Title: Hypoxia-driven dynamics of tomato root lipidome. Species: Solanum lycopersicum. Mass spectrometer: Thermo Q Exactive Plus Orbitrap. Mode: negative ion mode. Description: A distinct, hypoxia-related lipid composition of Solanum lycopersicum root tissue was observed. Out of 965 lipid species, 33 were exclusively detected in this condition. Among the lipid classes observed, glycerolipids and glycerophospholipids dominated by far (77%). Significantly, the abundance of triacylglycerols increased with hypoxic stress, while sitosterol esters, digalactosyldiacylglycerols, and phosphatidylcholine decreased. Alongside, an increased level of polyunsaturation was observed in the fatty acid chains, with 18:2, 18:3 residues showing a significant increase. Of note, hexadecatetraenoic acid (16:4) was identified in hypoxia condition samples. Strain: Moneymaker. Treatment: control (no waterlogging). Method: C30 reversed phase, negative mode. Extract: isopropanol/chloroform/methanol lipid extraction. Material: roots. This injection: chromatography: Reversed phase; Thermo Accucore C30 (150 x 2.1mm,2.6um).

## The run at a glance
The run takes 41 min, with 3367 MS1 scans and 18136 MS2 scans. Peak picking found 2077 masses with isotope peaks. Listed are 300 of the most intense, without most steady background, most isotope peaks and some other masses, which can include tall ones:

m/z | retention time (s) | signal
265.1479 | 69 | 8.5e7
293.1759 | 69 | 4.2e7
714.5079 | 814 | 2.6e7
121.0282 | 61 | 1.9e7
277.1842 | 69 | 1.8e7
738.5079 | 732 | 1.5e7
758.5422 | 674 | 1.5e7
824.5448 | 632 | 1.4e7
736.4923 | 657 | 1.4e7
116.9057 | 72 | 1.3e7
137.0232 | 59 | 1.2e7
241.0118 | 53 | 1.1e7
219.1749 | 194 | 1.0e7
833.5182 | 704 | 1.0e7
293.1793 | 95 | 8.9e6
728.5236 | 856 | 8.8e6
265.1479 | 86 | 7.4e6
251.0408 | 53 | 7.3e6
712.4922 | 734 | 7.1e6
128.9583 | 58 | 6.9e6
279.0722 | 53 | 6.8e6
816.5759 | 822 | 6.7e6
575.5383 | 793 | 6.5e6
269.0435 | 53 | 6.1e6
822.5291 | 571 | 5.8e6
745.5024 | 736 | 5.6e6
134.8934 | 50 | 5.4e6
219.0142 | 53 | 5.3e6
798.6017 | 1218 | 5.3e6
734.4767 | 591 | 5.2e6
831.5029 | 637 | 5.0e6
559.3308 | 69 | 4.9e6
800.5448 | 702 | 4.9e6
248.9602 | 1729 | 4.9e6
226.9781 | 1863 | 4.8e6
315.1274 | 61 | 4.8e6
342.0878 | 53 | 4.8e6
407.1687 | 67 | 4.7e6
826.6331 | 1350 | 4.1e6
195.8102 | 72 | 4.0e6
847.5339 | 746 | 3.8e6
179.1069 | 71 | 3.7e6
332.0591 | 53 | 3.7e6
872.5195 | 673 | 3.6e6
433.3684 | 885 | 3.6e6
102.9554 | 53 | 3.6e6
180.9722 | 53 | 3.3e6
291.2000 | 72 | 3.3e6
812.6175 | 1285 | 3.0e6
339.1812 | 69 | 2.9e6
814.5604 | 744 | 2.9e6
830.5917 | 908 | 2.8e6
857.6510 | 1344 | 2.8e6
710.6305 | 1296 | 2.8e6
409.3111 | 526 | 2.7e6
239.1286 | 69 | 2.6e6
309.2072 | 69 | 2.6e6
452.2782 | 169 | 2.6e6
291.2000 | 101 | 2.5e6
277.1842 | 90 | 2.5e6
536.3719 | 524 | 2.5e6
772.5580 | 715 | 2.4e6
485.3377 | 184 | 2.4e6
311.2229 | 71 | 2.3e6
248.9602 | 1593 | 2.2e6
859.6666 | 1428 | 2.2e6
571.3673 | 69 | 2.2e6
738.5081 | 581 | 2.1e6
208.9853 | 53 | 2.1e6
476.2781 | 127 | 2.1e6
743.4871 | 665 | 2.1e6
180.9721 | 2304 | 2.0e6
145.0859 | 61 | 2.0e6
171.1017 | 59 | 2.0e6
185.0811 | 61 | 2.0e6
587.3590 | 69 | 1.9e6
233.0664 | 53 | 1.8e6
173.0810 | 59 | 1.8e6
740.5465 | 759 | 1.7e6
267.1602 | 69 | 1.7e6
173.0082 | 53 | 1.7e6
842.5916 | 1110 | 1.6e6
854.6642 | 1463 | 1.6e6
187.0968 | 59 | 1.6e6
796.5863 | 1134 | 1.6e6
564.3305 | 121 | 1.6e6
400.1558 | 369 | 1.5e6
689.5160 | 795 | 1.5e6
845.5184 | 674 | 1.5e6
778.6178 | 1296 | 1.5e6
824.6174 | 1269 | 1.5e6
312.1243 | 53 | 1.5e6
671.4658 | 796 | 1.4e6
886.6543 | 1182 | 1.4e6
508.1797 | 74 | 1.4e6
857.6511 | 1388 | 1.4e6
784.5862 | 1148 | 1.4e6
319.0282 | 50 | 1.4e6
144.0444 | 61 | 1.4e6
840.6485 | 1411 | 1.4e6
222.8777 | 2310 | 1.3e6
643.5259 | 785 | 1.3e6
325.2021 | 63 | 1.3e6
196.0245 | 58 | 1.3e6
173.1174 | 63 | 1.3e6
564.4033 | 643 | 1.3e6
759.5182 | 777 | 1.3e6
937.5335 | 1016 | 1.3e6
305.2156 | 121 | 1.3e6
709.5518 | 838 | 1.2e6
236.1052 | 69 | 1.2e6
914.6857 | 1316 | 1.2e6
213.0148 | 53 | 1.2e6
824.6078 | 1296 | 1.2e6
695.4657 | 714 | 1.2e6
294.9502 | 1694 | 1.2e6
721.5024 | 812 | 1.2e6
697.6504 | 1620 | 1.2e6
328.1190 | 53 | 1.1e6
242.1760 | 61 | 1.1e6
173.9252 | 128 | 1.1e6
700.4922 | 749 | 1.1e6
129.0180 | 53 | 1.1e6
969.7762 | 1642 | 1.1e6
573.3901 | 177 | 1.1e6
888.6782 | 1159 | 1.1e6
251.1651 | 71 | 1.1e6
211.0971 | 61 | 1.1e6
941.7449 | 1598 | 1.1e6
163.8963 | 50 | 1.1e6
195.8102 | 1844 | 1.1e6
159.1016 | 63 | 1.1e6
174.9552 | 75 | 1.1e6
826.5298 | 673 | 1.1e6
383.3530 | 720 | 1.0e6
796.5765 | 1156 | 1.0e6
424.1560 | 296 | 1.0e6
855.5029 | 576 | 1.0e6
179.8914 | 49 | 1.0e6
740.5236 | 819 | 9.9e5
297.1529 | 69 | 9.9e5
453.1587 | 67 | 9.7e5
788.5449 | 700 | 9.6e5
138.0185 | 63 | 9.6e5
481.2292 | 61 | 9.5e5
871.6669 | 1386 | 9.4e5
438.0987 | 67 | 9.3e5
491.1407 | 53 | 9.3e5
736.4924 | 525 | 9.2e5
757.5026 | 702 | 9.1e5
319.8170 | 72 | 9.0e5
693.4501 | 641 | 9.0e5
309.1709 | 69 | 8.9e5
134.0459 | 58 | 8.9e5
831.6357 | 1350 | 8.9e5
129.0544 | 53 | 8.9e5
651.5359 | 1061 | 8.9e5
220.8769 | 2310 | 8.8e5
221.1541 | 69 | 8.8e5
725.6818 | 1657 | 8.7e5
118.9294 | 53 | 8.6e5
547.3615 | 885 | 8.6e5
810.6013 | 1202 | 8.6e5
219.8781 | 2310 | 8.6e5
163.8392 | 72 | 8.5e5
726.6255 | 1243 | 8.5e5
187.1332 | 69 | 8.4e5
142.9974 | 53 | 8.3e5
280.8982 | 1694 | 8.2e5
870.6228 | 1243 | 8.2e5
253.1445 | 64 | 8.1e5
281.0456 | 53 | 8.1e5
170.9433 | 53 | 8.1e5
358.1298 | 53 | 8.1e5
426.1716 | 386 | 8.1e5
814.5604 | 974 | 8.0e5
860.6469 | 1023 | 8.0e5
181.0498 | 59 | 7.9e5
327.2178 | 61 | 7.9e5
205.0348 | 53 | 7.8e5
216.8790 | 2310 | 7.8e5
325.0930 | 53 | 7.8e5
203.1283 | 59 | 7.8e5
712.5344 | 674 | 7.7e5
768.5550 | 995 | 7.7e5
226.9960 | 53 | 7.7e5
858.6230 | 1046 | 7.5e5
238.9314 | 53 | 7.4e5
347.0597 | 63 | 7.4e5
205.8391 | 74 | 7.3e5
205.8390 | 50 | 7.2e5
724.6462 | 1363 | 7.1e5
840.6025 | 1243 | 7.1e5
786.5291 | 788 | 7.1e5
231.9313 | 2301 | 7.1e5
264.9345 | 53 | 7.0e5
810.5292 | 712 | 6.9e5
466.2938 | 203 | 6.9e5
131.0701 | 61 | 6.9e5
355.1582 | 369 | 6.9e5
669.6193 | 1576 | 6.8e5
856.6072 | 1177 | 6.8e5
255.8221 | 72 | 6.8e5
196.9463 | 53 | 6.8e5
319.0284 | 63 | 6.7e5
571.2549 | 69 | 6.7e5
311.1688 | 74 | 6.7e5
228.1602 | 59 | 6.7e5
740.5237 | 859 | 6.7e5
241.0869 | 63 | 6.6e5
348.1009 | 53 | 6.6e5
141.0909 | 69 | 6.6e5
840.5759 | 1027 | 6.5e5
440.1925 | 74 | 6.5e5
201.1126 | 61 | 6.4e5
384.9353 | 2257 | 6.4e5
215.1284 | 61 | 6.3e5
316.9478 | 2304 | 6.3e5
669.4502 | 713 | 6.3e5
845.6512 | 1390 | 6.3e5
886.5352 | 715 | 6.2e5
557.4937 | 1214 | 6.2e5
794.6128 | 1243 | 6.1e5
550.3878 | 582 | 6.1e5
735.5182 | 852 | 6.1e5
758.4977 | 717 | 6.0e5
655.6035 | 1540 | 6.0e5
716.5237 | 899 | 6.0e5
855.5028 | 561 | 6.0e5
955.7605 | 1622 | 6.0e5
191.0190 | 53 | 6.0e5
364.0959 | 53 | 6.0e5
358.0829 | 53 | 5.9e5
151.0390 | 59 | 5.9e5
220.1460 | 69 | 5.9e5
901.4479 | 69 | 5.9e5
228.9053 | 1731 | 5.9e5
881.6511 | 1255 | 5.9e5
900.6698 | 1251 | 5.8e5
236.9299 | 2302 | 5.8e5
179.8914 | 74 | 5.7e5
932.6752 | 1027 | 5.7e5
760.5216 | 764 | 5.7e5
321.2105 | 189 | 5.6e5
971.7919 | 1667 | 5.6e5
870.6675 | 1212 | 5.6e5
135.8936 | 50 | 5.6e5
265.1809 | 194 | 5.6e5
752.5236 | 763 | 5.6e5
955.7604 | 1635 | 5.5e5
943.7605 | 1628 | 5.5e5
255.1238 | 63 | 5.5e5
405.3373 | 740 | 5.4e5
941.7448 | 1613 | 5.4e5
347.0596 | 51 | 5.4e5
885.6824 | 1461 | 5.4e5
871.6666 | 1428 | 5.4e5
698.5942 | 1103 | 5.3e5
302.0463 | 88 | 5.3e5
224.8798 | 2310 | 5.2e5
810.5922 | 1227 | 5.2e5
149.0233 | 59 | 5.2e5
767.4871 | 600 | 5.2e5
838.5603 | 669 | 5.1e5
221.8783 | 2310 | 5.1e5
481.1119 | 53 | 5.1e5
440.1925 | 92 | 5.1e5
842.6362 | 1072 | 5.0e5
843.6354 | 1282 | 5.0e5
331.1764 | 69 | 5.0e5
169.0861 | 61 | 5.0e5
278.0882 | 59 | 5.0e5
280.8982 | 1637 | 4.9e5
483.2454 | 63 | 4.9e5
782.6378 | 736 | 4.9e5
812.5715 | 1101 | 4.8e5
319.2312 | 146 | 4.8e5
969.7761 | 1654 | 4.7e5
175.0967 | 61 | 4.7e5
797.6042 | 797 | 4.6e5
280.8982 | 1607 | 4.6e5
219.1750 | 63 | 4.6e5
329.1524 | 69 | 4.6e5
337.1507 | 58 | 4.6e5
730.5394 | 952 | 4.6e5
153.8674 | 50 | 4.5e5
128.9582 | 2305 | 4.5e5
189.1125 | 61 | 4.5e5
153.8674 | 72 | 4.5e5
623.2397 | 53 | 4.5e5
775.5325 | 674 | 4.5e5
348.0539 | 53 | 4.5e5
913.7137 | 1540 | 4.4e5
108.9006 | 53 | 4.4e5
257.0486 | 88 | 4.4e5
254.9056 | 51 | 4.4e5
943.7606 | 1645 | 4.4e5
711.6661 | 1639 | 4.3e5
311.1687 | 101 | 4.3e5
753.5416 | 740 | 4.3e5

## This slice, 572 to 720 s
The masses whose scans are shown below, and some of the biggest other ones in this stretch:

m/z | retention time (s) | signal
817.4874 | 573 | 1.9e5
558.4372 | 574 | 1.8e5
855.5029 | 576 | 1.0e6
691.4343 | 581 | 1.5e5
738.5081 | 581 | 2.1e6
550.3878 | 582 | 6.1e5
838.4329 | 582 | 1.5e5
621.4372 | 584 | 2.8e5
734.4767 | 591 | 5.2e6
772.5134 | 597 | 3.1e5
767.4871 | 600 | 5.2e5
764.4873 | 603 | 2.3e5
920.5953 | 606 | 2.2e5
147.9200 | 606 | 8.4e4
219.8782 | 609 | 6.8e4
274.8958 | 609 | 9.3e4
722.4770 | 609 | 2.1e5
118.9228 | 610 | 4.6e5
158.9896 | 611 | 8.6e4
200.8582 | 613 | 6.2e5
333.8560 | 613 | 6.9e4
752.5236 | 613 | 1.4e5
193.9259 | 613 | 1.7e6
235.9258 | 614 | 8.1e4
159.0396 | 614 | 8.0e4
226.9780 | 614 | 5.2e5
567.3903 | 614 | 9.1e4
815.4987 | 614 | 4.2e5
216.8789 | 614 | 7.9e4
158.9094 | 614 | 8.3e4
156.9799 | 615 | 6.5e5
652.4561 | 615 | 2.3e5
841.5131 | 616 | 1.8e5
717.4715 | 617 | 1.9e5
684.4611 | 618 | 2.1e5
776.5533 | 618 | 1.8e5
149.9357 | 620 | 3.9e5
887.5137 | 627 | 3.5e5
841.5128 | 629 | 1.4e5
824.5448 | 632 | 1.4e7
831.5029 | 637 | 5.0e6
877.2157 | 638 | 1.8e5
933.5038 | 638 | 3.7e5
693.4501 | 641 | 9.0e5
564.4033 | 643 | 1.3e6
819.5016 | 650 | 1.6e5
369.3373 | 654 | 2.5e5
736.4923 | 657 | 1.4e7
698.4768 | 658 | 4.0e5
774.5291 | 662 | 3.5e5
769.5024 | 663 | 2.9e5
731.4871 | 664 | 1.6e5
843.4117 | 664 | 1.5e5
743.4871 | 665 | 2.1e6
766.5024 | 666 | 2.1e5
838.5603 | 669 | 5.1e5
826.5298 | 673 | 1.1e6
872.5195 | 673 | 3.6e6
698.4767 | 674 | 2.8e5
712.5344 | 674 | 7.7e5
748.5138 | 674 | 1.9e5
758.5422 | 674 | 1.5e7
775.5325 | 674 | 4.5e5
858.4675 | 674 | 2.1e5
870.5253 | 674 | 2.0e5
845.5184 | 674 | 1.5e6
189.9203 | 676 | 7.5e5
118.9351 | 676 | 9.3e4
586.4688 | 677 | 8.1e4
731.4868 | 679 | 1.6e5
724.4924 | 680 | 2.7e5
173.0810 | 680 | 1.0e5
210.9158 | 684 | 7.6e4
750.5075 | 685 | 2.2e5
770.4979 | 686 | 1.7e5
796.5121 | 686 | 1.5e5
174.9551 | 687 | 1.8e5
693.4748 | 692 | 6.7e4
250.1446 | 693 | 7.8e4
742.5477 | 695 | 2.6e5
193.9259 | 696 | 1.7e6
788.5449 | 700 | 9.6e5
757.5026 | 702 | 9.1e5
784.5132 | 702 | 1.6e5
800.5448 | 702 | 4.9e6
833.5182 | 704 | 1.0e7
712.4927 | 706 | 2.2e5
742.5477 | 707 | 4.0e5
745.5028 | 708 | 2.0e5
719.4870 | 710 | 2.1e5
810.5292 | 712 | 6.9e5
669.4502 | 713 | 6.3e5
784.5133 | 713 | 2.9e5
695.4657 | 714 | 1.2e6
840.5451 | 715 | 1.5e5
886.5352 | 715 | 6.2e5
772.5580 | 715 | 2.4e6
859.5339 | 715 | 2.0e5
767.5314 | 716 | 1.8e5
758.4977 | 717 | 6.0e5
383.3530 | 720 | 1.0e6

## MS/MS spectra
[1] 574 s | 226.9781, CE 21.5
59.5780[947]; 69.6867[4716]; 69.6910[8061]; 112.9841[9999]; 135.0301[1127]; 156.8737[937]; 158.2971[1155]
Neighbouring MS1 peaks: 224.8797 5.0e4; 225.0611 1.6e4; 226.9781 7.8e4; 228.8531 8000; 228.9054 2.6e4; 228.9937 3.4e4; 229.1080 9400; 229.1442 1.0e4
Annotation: Reads as inorganic or metal-containing ion. This scan alone may not settle the call. Confidence 0.78.

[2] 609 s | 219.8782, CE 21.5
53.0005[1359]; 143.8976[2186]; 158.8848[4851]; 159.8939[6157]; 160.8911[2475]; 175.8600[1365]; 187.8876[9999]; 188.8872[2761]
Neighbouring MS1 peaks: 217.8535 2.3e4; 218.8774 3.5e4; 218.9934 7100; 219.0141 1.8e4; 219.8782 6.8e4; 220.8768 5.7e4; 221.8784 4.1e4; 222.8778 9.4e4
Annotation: Reads as inorganic or metal-containing ion. Confidence 0.80.

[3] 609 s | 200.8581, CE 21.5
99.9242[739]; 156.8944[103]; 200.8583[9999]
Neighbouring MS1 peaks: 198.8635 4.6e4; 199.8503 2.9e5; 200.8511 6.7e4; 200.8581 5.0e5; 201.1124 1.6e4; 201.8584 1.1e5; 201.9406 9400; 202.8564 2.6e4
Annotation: Reads as inorganic or metal-containing ion. This scan alone may not settle the call. Confidence 0.78.

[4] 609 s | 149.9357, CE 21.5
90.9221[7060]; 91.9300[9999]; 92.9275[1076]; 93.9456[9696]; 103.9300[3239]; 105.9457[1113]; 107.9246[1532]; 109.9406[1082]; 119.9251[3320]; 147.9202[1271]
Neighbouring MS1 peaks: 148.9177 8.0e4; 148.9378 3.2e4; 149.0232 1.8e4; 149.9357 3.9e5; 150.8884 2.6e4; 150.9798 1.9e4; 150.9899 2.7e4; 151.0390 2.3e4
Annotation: Reads as inorganic or metal-containing ion. Confidence 0.80.

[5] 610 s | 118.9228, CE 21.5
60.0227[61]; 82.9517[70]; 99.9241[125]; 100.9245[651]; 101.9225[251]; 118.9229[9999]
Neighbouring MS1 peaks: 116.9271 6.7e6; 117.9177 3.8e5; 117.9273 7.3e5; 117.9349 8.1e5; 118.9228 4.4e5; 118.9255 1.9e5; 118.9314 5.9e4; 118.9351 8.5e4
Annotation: Reads as inorganic or metal-containing ion. Confidence 0.80.

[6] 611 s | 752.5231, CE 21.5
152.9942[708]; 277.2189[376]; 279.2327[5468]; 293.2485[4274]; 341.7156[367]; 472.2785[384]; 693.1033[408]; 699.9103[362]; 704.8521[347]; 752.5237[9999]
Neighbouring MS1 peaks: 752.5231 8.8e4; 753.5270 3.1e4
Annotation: Best ion formula, uncertain: C42H75NO8P-.
Assigned peaks: 279.2327: C18H31O2-; 293.2485: C19H33O2-; 752.5237: C42H75NO8P- (precursor)

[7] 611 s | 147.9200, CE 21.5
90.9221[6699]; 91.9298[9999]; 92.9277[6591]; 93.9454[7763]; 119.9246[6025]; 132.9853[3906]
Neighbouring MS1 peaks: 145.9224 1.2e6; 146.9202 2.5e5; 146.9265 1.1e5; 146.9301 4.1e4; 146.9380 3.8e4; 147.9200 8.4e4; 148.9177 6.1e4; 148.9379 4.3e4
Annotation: Reads as inorganic or metal-containing ion. Confidence 0.80.

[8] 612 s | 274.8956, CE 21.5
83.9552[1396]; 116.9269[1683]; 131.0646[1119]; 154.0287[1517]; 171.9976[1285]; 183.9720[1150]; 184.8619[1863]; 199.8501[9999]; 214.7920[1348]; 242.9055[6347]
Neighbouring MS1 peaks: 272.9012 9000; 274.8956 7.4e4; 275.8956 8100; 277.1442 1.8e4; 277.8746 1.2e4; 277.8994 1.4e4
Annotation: Reads as inorganic or metal-containing ion. Confidence 0.80.

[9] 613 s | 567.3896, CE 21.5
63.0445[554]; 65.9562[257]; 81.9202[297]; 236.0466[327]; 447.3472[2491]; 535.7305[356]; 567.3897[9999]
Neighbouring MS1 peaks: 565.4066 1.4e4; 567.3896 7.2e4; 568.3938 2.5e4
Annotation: Best ion formula, uncertain: C32H55O8-. This scan alone may not settle the call. Confidence 0.79.
Assigned peaks: 63.0445: C2H7O2-; 447.3472: C28H47O4-; 567.3897: C32H55O8- (precursor)

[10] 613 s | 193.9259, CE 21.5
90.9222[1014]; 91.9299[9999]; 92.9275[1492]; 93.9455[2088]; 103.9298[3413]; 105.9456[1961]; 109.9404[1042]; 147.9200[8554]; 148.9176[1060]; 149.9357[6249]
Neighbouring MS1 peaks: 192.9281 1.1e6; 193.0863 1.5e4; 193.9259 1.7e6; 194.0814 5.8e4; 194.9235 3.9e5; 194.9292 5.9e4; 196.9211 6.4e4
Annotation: Reads as inorganic or metal-containing ion. Confidence 0.80.

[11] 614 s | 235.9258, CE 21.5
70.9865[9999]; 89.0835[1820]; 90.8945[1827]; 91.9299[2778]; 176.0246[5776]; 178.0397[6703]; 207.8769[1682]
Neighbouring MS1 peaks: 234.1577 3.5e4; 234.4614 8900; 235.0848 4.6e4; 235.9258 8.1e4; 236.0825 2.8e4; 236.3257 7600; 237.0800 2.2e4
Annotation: Reads as inorganic or metal-containing ion. This scan alone may not settle the call. Confidence 0.78.

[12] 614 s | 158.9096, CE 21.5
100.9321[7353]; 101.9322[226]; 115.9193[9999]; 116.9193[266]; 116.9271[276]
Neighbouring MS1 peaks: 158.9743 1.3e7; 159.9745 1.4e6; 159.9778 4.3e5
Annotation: Reads as inorganic or metal-containing ion. Confidence 0.80. The spectrum may be mixed.

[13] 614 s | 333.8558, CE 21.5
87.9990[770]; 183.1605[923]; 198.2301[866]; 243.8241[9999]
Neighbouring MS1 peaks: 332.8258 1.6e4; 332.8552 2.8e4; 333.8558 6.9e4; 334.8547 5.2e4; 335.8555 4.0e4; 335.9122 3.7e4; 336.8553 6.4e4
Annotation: Reads as inorganic or metal-containing ion. This scan alone may not settle the call. Confidence 0.78.

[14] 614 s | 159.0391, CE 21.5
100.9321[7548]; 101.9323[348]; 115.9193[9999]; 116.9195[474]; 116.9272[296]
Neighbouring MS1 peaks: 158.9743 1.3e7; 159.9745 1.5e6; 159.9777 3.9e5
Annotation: Reads as inorganic or metal-containing ion. Confidence 0.80. The spectrum may be mixed.

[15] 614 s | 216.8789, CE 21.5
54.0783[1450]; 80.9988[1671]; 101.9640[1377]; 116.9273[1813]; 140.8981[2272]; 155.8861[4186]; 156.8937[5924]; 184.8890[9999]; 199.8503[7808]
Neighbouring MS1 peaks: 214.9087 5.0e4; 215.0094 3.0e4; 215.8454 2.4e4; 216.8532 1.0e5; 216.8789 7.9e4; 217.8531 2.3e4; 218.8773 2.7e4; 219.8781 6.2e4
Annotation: Reads as inorganic or metal-containing ion. Confidence 0.80. The spectrum may be mixed.

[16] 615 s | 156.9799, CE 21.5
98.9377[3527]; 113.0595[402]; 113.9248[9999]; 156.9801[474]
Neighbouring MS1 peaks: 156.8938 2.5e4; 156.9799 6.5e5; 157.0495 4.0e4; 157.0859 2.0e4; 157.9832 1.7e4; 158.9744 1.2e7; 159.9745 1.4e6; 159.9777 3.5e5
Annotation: Reads as inorganic or metal-containing ion. Confidence 0.80.

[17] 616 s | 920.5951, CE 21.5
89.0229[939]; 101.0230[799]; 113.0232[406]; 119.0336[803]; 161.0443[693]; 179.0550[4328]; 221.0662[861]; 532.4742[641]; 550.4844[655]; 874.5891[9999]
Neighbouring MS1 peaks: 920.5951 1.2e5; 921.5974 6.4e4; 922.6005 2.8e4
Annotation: Best ion formula, uncertain: C47H86NO16-. Confidence 0.69.
Assigned peaks: 179.0550: C6H11O6-; 221.0662: C8H13O7-; 532.4742: C34H62NO3-; 550.4844: C34H64NO4-; 874.5891: C46H84NO14- (CH2O2 lost)

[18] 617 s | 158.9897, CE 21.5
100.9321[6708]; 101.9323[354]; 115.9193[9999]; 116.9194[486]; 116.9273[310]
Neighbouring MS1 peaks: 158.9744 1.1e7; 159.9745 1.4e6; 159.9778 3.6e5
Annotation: Reads as inorganic or metal-containing ion. Confidence 0.80. The spectrum may be mixed.

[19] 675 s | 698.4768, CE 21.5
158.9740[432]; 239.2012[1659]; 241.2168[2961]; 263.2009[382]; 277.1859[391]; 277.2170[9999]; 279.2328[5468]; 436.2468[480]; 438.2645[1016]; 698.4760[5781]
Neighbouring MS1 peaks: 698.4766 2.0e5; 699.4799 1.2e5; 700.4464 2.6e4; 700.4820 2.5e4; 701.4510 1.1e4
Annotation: phosphatidylethanolamine; PE 33:3; C38H70NO8P; [M-H]-. Sum composition; the individual chains are not resolved.
Assigned peaks: 239.2012: C15H27O2-; 241.2168: C15H29O2-; 277.2170: C18H29O2-; 279.2328: C18H31O2-; 436.2468: C20H39NO7P-; 698.4760: C38H69NO8P- (precursor)

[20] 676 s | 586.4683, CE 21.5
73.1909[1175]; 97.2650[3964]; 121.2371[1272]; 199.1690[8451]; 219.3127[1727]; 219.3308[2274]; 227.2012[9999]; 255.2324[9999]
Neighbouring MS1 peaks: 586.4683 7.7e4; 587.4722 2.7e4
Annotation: Best ion formula, uncertain: C33H64NO7-. Confidence 0.78.
Assigned peaks: 227.2012: C14H27O2-; 255.2324: C16H31O2-

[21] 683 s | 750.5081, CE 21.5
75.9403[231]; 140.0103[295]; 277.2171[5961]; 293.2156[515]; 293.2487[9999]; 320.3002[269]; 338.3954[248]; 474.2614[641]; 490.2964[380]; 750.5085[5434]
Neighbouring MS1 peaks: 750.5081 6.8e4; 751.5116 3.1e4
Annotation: Level 3: PE 18:3_19:2 | C42H74NO8P | [M-H]-.
Assigned peaks: 277.2171: C18H29O2-; 293.2487: C19H33O2-; 474.2614: C23H41NO7P-; 750.5085: C42H73NO8P- (precursor)

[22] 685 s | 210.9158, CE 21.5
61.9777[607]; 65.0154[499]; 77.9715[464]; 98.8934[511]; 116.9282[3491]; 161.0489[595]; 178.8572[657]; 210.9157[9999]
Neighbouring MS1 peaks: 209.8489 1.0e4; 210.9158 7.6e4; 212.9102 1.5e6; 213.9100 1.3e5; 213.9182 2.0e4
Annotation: Reads as inorganic or metal-containing ion. This scan alone may not settle the call. Confidence 0.78.

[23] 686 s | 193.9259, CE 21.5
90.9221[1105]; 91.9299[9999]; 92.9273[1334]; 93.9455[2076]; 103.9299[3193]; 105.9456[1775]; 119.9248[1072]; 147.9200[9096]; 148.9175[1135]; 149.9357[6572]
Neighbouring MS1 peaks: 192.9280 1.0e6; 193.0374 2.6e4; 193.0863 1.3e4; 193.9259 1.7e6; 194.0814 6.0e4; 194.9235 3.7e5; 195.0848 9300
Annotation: Reads as inorganic or metal-containing ion. Confidence 0.80.

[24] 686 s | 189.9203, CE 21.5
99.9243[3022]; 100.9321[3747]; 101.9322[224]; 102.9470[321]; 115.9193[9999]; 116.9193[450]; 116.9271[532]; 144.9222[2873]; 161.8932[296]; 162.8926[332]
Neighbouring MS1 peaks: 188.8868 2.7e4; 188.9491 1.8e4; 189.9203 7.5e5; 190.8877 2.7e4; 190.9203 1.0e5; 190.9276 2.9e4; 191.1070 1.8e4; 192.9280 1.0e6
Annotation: Reads as inorganic or metal-containing ion. Confidence 0.80.

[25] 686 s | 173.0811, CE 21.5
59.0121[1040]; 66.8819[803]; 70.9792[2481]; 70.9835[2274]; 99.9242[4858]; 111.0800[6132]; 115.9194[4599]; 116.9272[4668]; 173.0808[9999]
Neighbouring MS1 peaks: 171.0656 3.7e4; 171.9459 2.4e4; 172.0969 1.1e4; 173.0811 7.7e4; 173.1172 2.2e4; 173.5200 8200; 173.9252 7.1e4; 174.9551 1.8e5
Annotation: Reads as inorganic or metal-containing ion. Confidence 0.80.

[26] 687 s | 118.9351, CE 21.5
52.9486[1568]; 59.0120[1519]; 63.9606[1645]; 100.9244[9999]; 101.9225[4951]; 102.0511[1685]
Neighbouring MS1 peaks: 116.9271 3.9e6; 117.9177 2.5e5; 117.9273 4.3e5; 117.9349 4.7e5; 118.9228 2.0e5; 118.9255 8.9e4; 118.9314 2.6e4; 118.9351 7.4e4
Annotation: Reads as inorganic or metal-containing ion. This scan alone may not settle the call. Confidence 0.78. The spectrum may be mixed.

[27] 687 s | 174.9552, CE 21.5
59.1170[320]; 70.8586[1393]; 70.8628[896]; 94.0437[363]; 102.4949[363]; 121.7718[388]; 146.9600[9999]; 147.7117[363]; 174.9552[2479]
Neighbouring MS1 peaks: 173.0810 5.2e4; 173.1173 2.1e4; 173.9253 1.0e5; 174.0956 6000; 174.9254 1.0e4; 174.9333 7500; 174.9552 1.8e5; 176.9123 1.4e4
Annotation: Reads as inorganic or metal-containing ion. This scan alone may not settle the call. Confidence 0.78.

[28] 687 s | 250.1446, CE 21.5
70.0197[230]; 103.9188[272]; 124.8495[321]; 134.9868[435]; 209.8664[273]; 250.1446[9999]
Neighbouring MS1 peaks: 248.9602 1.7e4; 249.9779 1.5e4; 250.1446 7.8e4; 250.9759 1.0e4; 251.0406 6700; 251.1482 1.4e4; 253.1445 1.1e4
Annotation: Reads as inorganic or metal-containing ion. This scan alone may not settle the call. Confidence 0.78.

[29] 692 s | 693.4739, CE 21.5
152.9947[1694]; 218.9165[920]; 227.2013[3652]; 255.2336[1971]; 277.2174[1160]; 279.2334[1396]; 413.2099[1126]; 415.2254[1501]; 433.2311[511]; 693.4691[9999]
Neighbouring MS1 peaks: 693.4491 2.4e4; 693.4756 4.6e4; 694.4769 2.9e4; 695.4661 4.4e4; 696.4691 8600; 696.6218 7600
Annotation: Level 3: PG 14:0_16:0 | C36H71O10P | [M-H]-. The spectrum gives chain length, not branching or attachment site.
Assigned peaks: 227.2013: C14H27O2-; 255.2336: C16H31O2-; 277.2174: C18H29O2-; 279.2334: C18H31O2-; 693.4691: C36H70O10P- (precursor)

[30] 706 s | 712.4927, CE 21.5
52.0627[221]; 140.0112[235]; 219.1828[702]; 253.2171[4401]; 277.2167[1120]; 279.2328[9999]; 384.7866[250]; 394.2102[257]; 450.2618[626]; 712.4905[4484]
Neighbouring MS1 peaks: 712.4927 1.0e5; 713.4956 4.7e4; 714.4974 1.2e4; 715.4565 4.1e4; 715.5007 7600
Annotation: [M-H]- of PE 16:1_18:2, C39H72NO8P (rule-based lipid annotation). Chain lengths come from the fragments; sn-positions and double-bond positions are open.
Assigned peaks: 253.2171: C16H29O2-; 277.2167: C18H29O2-; 279.2328: C18H31O2-; 450.2618: C21H41NO7P-; 712.4905: C39H71NO8P- (precursor)

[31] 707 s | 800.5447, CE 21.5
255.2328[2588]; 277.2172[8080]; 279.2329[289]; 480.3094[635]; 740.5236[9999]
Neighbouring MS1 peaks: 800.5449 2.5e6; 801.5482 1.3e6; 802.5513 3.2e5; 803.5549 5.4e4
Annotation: PC 16:0_18:3, C42H78NO8P, [M+HCOO]-; phosphatidylcholine by its class-specific fragments.
Assigned peaks: 255.2328: C16H31O2-; 277.2172: C18H29O2-; 480.3094: C23H47NO7P-; 740.5236: C41H75NO8P- (C2H4O2 lost)

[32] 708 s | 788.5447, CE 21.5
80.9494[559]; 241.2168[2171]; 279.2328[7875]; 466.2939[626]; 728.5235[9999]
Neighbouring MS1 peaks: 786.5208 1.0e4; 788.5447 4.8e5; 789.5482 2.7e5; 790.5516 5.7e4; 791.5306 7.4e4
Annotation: Lipid: PC 15:0_18:2 (C41H78NO8P, [M+HCOO]-).
Assigned peaks: 241.2168: C15H29O2-; 279.2328: C18H31O2-; 466.2939: C22H45NO7P-; 728.5235: C40H75NO8P- (C2H4O2 lost)

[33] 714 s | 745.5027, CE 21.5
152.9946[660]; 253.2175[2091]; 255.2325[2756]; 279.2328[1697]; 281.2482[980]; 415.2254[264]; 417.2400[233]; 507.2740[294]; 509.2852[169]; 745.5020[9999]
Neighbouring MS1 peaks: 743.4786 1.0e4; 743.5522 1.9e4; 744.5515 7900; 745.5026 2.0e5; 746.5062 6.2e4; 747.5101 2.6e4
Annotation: PG 34:2, C40H75O10P, [M-H]-; phosphatidylglycerol (or its isomer BMP) by its class-specific fragments. Only the total of carbons and double bonds is known.
Assigned peaks: 253.2175: C16H29O2-; 255.2325: C16H31O2-; 279.2328: C18H31O2-; 281.2482: C18H33O2-; 415.2254: C21H36O6P-; 417.2400: C21H38O6P-; 745.5020: C40H74O10P- (precursor)

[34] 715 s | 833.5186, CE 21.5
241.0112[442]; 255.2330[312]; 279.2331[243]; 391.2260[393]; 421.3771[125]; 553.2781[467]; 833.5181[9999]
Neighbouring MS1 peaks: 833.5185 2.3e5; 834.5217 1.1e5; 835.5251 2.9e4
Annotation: PI 16:0_18:2, C43H79O13P, [M-H]-; phosphatidylinositol by its class-specific fragments.
Assigned peaks: 241.0112: C6H10O8P-; 255.2330: C16H31O2-; 279.2331: C18H31O2-; 391.2260: C19H36O6P-; 553.2781: C25H46O11P-; 833.5181: C43H78O13P- (precursor)

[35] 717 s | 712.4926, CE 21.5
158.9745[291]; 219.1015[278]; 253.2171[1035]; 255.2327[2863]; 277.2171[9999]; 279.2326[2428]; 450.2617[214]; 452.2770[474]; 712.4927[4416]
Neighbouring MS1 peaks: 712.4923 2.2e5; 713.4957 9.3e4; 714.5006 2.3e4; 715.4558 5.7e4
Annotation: [M-H]- of PE 34:3, C39H72NO8P (rule-based lipid annotation).
Assigned peaks: 253.2171: C16H29O2-; 255.2327: C16H31O2-; 277.2171: C18H29O2-; 279.2326: C18H31O2-; 452.2770: C21H43NO7P-; 712.4927: C39H71NO8P- (precursor)

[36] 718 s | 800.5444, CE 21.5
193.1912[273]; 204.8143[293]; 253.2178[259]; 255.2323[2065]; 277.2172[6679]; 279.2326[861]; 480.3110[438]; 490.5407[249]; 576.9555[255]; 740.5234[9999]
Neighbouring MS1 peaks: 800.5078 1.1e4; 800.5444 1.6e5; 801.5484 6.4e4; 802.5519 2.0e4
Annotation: phosphatidylcholine; PC 16:0_18:3; C42H78NO8P; [M+HCOO]-. Chain lengths come from the fragments; sn-positions and double-bond positions are open.
Assigned peaks: 255.2323: C16H31O2-; 277.2172: C18H29O2-; 279.2326: C18H31O2-; 740.5234: C41H75NO8P- (C2H4O2 lost)

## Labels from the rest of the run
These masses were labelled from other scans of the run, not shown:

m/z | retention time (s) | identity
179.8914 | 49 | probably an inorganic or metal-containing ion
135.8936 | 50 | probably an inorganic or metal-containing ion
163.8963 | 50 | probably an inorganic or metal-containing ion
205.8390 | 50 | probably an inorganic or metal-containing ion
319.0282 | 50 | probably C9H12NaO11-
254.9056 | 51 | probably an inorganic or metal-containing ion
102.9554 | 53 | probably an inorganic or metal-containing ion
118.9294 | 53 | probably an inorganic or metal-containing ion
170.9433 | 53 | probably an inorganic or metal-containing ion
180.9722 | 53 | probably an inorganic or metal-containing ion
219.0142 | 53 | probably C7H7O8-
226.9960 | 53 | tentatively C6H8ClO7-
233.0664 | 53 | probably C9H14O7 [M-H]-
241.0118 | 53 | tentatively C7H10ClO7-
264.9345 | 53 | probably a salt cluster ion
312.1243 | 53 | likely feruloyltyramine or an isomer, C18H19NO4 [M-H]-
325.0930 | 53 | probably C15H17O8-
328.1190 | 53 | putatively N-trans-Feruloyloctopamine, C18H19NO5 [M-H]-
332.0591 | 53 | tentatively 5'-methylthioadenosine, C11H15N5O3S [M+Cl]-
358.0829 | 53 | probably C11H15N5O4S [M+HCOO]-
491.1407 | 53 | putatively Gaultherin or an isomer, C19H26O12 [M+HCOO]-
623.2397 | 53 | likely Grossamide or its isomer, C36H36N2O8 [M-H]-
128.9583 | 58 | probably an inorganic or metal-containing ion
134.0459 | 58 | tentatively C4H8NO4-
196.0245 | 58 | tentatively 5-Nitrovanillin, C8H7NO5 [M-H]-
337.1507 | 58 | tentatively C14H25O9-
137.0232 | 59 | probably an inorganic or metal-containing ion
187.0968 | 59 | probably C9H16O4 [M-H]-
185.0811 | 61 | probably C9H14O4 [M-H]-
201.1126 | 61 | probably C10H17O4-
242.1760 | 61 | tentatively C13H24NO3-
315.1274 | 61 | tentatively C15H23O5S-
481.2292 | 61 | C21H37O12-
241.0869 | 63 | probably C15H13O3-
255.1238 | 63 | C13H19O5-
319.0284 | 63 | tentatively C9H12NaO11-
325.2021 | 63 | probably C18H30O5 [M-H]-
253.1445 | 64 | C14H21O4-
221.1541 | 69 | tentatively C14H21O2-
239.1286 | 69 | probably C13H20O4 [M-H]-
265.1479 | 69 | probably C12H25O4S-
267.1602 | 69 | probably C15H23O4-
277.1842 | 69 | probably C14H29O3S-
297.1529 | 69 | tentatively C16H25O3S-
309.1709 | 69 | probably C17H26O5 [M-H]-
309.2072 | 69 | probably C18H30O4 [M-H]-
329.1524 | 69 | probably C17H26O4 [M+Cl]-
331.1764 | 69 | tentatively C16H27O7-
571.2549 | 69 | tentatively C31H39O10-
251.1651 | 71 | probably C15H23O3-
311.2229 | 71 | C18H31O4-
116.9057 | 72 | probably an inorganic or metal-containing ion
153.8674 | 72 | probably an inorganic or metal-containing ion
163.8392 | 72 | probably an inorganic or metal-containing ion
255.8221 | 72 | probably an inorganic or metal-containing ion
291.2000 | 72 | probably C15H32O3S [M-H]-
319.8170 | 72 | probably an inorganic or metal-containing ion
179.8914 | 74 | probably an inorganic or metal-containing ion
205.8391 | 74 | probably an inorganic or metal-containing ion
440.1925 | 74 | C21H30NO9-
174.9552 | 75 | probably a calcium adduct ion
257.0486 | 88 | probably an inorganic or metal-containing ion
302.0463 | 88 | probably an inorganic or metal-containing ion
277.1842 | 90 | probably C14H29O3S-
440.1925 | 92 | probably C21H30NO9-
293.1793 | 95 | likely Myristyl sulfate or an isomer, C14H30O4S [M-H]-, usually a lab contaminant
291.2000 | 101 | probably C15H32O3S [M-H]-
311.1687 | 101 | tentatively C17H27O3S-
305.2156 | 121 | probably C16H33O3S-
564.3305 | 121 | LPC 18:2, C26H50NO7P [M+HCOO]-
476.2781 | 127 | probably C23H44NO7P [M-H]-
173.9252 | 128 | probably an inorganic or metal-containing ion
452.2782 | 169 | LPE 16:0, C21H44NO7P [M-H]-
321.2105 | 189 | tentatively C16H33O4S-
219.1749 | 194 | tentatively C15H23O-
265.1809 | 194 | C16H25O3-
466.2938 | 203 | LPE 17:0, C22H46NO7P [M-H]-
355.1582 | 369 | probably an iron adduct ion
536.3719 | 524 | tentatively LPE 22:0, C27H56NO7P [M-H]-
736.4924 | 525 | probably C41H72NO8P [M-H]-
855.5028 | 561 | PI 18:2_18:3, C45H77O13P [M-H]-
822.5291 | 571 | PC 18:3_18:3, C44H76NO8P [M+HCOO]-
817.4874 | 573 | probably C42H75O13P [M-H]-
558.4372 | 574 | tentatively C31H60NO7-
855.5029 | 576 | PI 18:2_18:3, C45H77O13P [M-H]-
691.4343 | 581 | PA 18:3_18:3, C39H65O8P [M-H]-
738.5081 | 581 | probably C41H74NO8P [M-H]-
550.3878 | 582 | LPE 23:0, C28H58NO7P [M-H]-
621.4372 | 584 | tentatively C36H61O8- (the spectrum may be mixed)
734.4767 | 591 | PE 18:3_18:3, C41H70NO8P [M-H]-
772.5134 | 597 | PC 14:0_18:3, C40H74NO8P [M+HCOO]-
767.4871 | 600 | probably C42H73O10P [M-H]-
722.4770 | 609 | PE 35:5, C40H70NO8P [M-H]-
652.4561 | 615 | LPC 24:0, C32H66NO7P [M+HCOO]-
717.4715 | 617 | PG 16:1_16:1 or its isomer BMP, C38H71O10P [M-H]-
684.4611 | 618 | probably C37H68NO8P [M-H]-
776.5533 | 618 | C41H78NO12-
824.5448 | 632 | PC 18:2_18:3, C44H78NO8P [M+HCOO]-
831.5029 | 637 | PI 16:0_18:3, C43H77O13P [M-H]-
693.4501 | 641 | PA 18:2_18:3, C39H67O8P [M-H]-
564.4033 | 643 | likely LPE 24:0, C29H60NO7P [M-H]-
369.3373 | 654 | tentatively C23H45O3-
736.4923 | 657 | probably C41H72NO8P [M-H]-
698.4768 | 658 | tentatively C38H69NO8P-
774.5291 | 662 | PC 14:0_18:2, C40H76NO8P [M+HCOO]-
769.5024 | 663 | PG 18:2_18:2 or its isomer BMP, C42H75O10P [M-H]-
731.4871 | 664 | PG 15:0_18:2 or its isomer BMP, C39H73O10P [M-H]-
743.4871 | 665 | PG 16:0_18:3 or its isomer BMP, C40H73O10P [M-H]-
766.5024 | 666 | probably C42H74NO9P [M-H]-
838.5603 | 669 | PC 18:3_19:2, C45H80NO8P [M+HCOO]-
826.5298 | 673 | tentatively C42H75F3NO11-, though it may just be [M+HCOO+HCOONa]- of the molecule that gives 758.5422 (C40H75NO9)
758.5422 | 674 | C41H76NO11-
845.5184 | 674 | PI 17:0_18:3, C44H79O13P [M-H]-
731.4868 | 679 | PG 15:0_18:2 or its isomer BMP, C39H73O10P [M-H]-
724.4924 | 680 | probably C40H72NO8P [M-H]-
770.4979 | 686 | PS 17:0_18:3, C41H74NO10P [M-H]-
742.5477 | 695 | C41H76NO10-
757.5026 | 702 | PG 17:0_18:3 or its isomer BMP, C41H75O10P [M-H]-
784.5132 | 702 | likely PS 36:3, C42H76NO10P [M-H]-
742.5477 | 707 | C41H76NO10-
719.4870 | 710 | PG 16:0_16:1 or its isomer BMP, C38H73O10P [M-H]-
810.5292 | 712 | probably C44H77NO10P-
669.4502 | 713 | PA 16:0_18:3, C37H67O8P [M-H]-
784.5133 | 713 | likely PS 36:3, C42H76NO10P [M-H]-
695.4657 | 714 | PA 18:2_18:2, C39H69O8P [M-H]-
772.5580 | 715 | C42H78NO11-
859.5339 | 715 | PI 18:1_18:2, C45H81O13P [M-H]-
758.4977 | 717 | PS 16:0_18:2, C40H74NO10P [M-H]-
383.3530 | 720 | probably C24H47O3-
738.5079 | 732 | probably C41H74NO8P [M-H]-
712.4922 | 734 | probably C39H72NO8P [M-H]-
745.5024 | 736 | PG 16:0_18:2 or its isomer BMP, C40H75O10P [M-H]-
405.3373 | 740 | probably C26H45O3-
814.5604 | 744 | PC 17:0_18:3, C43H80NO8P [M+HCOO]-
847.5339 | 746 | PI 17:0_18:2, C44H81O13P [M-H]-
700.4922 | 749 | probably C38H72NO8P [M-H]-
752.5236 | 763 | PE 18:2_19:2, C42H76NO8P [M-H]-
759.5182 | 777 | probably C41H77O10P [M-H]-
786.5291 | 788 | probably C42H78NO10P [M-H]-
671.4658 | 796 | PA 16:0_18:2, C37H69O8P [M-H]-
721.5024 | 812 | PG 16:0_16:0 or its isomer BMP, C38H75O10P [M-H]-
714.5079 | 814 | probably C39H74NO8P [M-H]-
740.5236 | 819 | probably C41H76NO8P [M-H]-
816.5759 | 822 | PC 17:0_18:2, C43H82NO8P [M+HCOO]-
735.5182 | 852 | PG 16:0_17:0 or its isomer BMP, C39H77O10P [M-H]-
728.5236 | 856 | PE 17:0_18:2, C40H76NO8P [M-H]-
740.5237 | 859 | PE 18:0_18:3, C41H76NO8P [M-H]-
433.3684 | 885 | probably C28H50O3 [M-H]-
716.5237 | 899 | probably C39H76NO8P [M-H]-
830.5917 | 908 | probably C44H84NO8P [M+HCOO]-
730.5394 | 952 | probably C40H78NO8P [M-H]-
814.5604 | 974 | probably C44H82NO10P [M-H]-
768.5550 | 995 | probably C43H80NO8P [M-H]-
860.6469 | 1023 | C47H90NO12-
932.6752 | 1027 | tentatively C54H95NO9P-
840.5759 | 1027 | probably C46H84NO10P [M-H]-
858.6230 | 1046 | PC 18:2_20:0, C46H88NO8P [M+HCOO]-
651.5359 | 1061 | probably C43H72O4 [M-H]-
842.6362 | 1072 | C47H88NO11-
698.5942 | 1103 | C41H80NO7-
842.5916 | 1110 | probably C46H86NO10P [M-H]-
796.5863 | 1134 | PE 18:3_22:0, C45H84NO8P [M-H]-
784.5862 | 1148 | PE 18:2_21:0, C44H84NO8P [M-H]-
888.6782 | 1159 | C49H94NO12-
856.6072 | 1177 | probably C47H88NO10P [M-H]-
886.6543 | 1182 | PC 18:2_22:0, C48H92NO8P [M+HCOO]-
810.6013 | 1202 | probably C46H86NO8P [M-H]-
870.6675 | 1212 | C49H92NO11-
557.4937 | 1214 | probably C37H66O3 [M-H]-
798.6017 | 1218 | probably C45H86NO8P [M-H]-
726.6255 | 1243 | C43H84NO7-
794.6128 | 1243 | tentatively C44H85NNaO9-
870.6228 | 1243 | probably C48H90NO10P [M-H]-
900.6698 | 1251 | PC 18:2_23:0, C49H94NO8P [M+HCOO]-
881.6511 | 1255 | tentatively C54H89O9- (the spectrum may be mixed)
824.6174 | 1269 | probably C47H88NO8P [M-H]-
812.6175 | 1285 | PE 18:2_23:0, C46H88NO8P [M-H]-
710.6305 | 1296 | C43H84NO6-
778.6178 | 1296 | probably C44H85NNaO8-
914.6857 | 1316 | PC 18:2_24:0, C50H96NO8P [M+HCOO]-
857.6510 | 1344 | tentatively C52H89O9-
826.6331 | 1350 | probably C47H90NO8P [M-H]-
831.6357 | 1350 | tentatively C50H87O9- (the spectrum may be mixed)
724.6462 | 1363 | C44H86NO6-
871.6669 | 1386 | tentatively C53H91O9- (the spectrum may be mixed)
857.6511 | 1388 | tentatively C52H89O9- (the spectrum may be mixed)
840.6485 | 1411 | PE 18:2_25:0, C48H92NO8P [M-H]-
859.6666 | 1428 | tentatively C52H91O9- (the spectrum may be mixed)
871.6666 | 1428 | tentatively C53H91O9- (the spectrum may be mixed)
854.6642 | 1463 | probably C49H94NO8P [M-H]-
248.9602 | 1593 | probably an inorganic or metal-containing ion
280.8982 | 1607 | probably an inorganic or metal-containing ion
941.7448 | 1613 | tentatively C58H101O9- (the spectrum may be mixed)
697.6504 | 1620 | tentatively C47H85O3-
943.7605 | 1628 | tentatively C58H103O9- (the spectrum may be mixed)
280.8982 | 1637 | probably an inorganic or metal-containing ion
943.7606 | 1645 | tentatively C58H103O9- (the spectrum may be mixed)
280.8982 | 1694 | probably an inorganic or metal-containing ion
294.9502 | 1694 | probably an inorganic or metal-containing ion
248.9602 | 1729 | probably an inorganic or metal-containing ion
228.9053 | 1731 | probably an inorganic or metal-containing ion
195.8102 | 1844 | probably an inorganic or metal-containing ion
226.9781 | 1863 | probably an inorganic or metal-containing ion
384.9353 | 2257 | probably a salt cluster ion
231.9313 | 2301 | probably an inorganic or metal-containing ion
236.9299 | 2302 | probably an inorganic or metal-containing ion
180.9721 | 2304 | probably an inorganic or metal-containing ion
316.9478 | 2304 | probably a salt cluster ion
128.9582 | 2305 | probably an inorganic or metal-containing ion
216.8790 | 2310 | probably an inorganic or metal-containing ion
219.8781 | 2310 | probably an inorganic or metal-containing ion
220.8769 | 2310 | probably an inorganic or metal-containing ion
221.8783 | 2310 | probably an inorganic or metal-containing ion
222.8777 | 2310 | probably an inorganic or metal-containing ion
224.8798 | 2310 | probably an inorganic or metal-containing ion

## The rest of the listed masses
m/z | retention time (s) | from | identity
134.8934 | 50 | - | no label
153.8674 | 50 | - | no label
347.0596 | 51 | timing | probably [M+CF3COO]- of the molecule that gives 233.0664 (C9H14O7)
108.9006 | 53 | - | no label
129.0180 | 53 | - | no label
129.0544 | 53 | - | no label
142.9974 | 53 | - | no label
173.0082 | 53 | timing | probably [M-H-H2O]- of the molecule that gives 226.9960 (tentatively C6H8O7)
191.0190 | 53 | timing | probably [M-H]- of the molecule that gives 226.9960 (tentatively C6H8O7)
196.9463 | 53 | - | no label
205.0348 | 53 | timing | probably [M-H]- of the molecule that gives 241.0118 (tentatively C7H10O7)
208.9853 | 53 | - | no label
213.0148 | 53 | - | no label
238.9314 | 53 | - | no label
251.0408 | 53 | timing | probably [M+HCOO]- of the molecule that gives 241.0118 (tentatively C7H10O7)
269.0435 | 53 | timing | probably [M+Cl]- of the molecule that gives 233.0664 (C9H14O7)
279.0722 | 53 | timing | probably [M+HCOO]- of the molecule that gives 233.0664 (C9H14O7)
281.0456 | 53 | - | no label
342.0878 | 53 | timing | probably [M+HCOO]- of the molecule that gives 332.0591 (tentatively 5'-methylthioadenosine)
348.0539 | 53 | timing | probably [M+Cl]- of the molecule that gives 358.0829 (C11H15N5O4S)
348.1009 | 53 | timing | probably [M+Cl]- of the molecule that gives 312.1243 (likely feruloyltyramine or an isomer)
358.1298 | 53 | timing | probably [M+HCOO]- of the molecule that gives 312.1243 (likely feruloyltyramine or an isomer)
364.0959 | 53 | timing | probably [M+Cl]- of the molecule that gives 328.1190 (putatively N-trans-Feruloyloctopamine)
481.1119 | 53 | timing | probably [M+Cl]- of the molecule that gives 491.1407 (putatively Gaultherin or an isomer)
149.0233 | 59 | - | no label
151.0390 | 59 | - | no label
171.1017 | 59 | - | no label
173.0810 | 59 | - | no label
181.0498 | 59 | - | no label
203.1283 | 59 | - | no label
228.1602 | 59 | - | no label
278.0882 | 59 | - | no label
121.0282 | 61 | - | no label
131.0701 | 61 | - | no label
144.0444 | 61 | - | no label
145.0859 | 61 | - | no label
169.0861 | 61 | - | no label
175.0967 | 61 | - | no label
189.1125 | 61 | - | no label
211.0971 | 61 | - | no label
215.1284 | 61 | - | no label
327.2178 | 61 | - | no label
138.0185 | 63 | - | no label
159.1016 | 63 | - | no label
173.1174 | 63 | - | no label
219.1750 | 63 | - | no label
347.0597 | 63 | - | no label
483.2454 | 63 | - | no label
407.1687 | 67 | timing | probably [M+CF3COO]- of the molecule that gives 329.1524 (C17H26O4)
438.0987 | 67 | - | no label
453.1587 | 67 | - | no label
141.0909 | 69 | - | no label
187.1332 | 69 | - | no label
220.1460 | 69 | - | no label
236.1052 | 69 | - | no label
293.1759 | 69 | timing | probably [M-H]- of the molecule that gives 329.1524 (C17H26O4)
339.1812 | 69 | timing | probably [M+HCOO]- of the molecule that gives 329.1524 (C17H26O4)
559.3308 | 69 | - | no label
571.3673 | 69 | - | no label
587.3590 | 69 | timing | probably [2M-H]- of the molecule that gives 329.1524 (C17H26O4)
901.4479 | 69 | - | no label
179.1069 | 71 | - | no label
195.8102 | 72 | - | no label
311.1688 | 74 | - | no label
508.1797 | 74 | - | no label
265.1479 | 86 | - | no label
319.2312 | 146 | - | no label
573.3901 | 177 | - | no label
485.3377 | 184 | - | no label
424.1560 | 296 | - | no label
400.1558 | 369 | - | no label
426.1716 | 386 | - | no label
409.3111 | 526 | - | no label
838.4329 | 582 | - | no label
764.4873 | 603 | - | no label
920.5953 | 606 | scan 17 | tentatively C47H86NO16-
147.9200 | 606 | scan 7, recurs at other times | probably an inorganic or metal-containing ion (perhaps background, or a peak's tail)
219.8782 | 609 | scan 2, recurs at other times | probably an inorganic or metal-containing ion (perhaps background, or a peak's tail)
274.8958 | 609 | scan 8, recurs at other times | probably an inorganic or metal-containing ion (perhaps background, or a peak's tail)
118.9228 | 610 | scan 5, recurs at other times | probably an inorganic or metal-containing ion (perhaps background, or a peak's tail)
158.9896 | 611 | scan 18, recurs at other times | probably an inorganic or metal-containing ion (perhaps background, or a peak's tail)
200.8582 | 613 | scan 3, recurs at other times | probably an inorganic or metal-containing ion (perhaps background, or a peak's tail)
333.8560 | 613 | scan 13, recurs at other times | probably an inorganic or metal-containing ion (perhaps background, or a peak's tail)
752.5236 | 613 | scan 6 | tentatively C42H75NO8P-
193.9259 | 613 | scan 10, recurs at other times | probably an inorganic or metal-containing ion (perhaps background, or a peak's tail)
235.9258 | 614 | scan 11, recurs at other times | probably an inorganic or metal-containing ion (perhaps background, or a peak's tail)
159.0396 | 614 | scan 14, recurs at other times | probably an inorganic or metal-containing ion (perhaps background, or a peak's tail)
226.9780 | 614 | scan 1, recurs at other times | probably an inorganic or metal-containing ion (perhaps background, or a peak's tail)
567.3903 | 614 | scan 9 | tentatively C32H55O8-
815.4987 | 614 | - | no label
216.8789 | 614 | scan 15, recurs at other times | probably an inorganic or metal-containing ion (perhaps background, or a peak's tail)
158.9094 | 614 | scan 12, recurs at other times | probably an inorganic or metal-containing ion (perhaps background, or a peak's tail)
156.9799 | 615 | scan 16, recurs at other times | probably an inorganic or metal-containing ion (perhaps background, or a peak's tail)
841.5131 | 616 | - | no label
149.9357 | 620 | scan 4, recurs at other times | probably an inorganic or metal-containing ion (perhaps background, or a peak's tail)
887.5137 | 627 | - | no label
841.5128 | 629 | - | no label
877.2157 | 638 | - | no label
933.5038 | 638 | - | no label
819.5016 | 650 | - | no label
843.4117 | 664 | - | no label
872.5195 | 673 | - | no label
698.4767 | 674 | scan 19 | PE 33:3, C38H70NO8P [M-H]-
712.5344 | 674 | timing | probably [M-H]- of the molecule that gives 758.5422 (C40H75NO9)
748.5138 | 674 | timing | probably [M+Cl]- of the molecule that gives 758.5422 (C40H75NO9)
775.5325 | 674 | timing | probably [M+NO3]- of the molecule that gives 758.5422 (C40H75NO9)
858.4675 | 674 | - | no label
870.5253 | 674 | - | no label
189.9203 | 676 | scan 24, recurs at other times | probably an inorganic or metal-containing ion (perhaps background, or a peak's tail)
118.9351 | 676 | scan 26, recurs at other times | probably an inorganic or metal-containing ion (perhaps background, or a peak's tail)
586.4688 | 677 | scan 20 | tentatively C33H64NO7-
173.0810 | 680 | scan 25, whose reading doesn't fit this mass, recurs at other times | no label (perhaps background, or a peak's tail)
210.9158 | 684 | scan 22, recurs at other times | probably an inorganic or metal-containing ion (perhaps background, or a peak's tail)
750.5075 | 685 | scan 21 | PE 18:3_19:2, C42H74NO8P [M-H]-
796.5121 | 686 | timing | probably [M+HCOO]- of the molecule that gives 750.5075 (PE 18:3_19:2)
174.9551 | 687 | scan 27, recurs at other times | probably an inorganic or metal-containing ion (perhaps background, or a peak's tail)
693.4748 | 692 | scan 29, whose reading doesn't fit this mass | no label
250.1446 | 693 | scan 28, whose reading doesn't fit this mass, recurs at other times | no label (perhaps background, or a peak's tail)
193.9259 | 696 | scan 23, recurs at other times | probably an inorganic or metal-containing ion (perhaps background, or a peak's tail)
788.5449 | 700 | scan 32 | PC 15:0_18:2, C41H78NO8P [M+HCOO]-
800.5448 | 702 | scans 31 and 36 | PC 16:0_18:3, C42H78NO8P [M+HCOO]-
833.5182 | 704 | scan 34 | PI 16:0_18:2, C43H79O13P [M-H]-
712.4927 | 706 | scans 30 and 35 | PE 16:1_18:2, C39H72NO8P [M-H]-
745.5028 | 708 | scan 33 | PG 34:2 or its isomer BMP, C40H75O10P [M-H]-
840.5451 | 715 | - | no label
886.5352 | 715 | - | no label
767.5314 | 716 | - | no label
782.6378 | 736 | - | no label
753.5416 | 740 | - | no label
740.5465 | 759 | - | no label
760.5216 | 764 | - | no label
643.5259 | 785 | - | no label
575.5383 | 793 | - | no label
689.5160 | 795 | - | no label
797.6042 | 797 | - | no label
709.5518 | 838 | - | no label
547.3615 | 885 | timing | probably [M+CF3COO]- of the molecule that gives 433.3684 (C28H50O3)
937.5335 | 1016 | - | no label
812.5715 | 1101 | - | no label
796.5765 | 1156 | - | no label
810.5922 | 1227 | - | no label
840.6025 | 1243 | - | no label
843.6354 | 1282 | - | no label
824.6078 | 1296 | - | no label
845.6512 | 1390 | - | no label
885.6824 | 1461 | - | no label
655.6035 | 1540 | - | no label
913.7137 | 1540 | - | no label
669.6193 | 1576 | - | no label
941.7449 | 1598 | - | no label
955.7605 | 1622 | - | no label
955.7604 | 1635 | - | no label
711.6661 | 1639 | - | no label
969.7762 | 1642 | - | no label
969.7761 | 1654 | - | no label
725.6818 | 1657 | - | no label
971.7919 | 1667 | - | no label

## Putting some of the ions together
- At 53 s, 3 masses probably come from one molecule, likely feruloyltyramine or an isomer (C18H19NO4): 312.1243 [M-H]-, 358.1298 [M+HCOO]- and 348.1009 [M+Cl]-.
- At 53 s, 2 masses probably come from one molecule, putatively N-trans-Feruloyloctopamine (C18H19NO5): 328.1190 [M-H]- and 364.0959 [M+Cl]-.
- At 53 s, 2 masses probably come from one molecule, putatively Gaultherin or an isomer (C19H26O12): 491.1407 [M+HCOO]- and 481.1119 [M+Cl]-.
- At 53 s, 2 masses probably come from one molecule, tentatively 5'-methylthioadenosine (C11H15N5O3S): 332.0591 [M+Cl]- and 342.0878 [M+HCOO]-.
- At 53 s, 4 masses probably come from one molecule, C9H14O7: 233.0664 [M-H]-, 279.0722 [M+HCOO]-, 269.0435 [M+Cl]- and 347.0596 [M+CF3COO]-.
- At 53 s, 2 masses probably come from one molecule, C11H15N5O4S: 358.0829 [M+HCOO]- and 348.0539 [M+Cl]-.
- At 53 s, 3 masses probably come from one molecule, C7H10O7: 241.0118 [M+Cl]-, 205.0348 [M-H]- and 251.0408 [M+HCOO]-.
- At 53 s, 3 masses probably come from one molecule, C6H8O7: 226.9960 [M+Cl]-, 191.0190 [M-H]- and 173.0082 [M-H-H2O]-.
- At 69 s, 5 masses probably come from one molecule, C17H26O4: 329.1524 [M+Cl]-, 293.1759 [M-H]-, 339.1812 [M+HCOO]-, 407.1687 [M+CF3COO]- and 587.3590 [2M-H]-.
- At 674 s, 4 masses probably come from one molecule, C40H75NO9: 758.5422 [M+HCOO]-, 712.5344 [M-H]-, 748.5138 [M+Cl]- and 775.5325 [M+NO3]-.
- At 685 s, 2 masses probably come from one molecule, PE 18:3_19:2 (C42H74NO8P): 750.5075 [M-H]- and 796.5121 [M+HCOO]-.
- At 885 s, 2 masses probably come from one molecule, C28H50O3: 433.3684 [M-H]- and 547.3615 [M+CF3COO]-.